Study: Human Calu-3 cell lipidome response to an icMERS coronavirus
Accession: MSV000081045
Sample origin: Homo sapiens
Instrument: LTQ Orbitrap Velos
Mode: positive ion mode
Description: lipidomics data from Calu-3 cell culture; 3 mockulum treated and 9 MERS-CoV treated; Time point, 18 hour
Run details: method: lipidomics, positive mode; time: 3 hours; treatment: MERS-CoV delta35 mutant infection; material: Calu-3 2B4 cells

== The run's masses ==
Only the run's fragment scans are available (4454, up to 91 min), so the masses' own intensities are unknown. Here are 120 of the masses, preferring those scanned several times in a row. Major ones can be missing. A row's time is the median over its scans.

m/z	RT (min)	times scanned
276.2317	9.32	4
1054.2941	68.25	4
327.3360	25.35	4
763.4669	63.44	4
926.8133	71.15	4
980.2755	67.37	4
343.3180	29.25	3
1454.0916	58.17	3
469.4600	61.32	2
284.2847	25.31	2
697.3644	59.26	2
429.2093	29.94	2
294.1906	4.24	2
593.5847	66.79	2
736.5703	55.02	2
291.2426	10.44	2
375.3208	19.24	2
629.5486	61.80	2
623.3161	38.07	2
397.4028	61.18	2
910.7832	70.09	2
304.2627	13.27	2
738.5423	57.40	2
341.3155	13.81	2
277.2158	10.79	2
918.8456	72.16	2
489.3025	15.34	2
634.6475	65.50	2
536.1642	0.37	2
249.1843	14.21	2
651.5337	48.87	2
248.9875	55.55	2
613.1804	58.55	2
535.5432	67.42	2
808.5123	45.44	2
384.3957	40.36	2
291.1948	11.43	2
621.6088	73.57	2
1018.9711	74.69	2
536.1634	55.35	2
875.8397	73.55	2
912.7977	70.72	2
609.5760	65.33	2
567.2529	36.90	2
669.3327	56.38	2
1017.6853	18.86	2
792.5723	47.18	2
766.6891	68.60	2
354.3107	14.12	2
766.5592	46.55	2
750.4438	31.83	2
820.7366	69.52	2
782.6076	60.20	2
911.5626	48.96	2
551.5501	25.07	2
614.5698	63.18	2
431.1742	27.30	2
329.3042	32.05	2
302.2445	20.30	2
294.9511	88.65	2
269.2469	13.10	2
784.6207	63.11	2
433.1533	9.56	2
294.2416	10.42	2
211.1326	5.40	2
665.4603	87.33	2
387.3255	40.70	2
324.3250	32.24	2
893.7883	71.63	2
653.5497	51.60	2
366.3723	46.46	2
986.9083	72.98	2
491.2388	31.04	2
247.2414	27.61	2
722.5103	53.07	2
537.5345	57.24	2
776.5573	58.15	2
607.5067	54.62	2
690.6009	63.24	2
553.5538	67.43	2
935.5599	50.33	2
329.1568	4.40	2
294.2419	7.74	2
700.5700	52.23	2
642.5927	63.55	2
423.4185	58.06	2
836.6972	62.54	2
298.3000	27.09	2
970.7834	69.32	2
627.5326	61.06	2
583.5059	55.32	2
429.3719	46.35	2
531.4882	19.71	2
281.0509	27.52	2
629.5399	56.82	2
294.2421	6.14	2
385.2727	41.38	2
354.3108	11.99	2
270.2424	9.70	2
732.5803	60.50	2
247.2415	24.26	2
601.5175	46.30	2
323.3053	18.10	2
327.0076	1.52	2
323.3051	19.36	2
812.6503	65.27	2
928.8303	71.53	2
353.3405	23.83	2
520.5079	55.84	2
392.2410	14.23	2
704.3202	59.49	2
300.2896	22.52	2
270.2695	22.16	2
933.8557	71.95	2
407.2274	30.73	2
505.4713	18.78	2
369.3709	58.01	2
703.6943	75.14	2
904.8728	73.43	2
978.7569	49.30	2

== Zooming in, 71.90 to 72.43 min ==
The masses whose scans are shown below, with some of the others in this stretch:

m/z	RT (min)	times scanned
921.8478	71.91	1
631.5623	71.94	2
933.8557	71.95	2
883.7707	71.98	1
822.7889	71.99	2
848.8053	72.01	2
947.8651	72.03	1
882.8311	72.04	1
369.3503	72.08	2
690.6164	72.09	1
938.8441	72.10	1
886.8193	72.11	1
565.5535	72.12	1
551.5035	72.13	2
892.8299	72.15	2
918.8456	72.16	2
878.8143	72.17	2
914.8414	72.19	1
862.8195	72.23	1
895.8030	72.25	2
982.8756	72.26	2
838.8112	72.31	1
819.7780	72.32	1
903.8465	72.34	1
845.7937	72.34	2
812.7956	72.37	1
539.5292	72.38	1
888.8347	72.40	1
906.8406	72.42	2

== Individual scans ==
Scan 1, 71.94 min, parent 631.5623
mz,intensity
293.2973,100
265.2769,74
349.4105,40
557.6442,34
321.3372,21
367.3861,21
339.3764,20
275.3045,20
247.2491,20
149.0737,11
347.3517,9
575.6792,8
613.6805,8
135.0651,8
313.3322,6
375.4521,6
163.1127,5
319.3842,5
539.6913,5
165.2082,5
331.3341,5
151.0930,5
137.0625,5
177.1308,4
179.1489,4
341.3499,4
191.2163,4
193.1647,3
Best ion formula, uncertain: C41H75O4+. A better scan would help confirm this.

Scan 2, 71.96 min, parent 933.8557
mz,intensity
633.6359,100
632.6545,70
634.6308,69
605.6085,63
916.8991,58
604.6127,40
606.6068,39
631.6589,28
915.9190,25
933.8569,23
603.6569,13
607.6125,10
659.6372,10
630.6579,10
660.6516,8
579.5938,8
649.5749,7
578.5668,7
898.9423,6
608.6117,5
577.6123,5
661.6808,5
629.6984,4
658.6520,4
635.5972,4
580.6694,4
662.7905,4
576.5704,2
Best ion formula, uncertain: C58H113N2O6+. A better scan would help confirm this.

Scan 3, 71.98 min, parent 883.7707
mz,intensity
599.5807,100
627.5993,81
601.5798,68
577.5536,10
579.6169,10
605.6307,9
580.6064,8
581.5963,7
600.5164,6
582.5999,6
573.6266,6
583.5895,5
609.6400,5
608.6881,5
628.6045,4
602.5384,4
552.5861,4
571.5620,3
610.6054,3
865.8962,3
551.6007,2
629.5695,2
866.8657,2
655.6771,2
Composition C55H104NaO6+; not identified further. A better scan would help confirm this.

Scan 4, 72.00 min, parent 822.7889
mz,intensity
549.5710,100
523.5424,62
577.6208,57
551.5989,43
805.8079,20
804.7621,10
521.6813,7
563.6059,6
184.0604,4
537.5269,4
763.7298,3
Best ion formula, uncertain: C52H104NO5+.

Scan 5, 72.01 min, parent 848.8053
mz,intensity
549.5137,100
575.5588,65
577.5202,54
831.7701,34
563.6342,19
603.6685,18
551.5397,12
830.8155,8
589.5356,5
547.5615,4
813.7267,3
Best ion formula, uncertain: C54H106NO5+.

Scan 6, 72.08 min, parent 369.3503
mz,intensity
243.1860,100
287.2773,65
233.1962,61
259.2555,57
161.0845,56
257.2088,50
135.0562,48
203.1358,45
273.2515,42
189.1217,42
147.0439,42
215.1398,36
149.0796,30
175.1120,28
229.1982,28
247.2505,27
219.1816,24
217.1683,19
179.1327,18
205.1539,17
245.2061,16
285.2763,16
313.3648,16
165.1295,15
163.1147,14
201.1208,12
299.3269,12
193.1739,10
Composition C27H45+; not identified further. A better scan would help confirm this. Much of the strong signal is not assigned to this ion.

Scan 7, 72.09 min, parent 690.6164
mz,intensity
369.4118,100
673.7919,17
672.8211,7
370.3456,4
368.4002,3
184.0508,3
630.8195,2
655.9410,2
Best ion formula, uncertain: C47H80NO2+. A better scan would help confirm this.

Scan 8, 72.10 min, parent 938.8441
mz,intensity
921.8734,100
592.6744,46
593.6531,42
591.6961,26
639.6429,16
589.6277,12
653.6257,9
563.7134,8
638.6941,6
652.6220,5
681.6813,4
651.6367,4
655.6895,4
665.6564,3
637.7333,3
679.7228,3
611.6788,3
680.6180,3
Best ion formula, uncertain: C61H110NO5+. What was isolated is the M+2 isotope of that ion.

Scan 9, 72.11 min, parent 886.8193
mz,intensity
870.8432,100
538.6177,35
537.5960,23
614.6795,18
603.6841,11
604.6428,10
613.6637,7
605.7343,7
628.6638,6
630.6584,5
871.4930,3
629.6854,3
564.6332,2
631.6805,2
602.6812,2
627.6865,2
Best ion formula, uncertain: C57H108NO5+. A better scan would help confirm this. Much of the strong signal is not assigned to this ion.

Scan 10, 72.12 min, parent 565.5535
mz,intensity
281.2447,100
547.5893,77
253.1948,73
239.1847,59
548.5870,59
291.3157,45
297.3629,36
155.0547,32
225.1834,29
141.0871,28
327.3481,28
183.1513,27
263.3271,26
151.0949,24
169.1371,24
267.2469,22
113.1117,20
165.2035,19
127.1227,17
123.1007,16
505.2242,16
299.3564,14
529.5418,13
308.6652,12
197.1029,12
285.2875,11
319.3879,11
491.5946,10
By mass alone: 127.1227 C7H15N2+. No confident formula. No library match.

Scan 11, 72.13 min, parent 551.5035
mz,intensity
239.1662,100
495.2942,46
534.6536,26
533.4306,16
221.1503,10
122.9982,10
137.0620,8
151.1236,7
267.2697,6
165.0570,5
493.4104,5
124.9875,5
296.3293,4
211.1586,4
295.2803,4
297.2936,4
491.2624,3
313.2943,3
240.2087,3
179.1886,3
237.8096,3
Tentatively Octenidine, CCCCCCCCN=c1ccn(CCCCCCCCCCn2ccc(=NCCCCCCCC)cc2)cc1 or a related isomer (C36H62N4, [M+H]+).

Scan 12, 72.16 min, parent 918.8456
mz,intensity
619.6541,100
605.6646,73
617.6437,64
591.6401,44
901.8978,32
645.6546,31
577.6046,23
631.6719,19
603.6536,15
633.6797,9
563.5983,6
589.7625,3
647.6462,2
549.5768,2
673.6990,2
Best ion formula, uncertain: C58H112NO6+.

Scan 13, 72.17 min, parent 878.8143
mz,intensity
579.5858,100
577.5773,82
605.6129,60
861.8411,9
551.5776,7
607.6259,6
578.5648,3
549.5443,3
Best ion formula, uncertain: C55H108NO6+. A better scan would help confirm this.

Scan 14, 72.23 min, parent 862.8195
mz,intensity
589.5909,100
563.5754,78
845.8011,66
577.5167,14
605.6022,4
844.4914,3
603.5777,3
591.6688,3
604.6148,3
Best ion formula, uncertain: C55H108NO5+. Estimated probability 0.79.
Peak assignments: 563.5754: C38H75O2+; 577.5167: C37H69O4+; 589.5909: C40H77O2+

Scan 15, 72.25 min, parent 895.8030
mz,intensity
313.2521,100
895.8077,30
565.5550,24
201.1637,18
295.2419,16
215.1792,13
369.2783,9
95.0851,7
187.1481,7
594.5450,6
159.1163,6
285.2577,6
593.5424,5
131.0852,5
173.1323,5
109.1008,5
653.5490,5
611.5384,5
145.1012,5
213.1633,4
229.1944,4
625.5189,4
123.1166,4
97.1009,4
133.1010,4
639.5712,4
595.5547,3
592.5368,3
By mass alone: 173.1323 C13H17+, 159.1163 C12H15+, 131.0852 C10H11+, 109.1008 C8H13+, 95.0851 C7H11+. No confident formula. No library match.

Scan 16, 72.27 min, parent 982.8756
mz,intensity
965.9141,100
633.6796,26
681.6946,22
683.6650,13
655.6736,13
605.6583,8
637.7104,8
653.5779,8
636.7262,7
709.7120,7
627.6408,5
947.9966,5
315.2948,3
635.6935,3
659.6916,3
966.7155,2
Best ion formula, uncertain: C63H116NO6+. Much of the strong signal is not assigned to this ion.

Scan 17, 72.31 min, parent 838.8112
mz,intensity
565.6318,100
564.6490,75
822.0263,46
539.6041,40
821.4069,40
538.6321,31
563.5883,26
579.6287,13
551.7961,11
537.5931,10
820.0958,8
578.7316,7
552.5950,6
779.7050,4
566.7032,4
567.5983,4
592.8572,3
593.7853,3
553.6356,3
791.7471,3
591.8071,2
Best ion formula, uncertain: C53H106NO5+. What was isolated is the M+2 isotope of that ion.

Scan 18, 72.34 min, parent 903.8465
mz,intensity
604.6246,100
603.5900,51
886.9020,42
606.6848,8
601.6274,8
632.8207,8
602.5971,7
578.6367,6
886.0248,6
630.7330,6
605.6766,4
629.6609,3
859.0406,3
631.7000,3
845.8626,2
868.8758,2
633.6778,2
Best ion formula, uncertain: C57H111N2O5+. This ion alone may not settle the call. Estimated probability 0.58.
Peak assignments: 601.6274: C42H81O+

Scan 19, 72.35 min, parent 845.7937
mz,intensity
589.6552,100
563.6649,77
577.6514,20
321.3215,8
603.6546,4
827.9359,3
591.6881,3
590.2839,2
Best ion formula, uncertain: C55H105O5+. A better scan would help confirm this.

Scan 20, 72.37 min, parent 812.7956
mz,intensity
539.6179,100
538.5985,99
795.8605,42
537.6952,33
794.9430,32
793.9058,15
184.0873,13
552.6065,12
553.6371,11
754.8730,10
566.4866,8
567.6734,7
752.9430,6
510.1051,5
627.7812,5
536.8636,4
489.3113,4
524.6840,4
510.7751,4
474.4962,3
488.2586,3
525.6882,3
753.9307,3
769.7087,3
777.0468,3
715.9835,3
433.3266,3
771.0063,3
Best ion formula, uncertain: C51H104NO5+. What was isolated is the M+2 isotope of that ion.

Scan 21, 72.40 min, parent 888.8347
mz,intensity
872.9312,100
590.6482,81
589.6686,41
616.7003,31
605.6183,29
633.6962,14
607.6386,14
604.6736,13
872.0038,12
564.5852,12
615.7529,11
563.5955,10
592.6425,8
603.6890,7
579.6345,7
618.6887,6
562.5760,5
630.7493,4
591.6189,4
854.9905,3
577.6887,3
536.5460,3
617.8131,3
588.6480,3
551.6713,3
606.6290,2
Best ion formula, uncertain: C57H110NO5+. A better scan would help confirm this.

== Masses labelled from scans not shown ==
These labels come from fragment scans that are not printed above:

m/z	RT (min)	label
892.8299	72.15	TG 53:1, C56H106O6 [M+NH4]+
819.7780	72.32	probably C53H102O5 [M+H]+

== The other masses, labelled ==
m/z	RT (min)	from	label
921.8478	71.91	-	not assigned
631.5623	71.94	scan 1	tentatively C41H75O4+
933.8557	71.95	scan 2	tentatively C58H113N2O6+
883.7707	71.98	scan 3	probably C55H104NaO6+
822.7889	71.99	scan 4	tentatively C52H104NO5+
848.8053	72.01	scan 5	tentatively C54H106NO5+
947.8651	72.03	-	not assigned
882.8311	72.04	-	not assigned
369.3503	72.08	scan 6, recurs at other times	probably C27H45+ (the spectrum may be mixed) (perhaps background, or a peak's tail)
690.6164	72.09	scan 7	tentatively C47H80NO2+
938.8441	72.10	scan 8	perhaps an isotope peak of C61H110NO5+
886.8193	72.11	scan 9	tentatively C57H108NO5+ (the spectrum may be mixed)
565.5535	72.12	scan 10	not assigned
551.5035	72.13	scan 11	tentatively Octenidine or an isomer, C36H62N4 [M+H]+, usually a lab contaminant
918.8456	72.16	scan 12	tentatively C58H112NO6+
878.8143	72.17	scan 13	tentatively C55H108NO6+
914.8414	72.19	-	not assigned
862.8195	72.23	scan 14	tentatively C55H108NO5+
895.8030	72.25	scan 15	not assigned
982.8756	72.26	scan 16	tentatively C63H116NO6+ (the spectrum may be mixed)
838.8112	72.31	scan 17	perhaps an isotope peak of C53H106NO5+
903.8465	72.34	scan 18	tentatively C57H111N2O5+
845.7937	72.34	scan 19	tentatively C55H105O5+
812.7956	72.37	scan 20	perhaps an isotope peak of C51H104NO5+
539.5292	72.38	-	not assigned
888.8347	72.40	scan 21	tentatively C57H110NO5+
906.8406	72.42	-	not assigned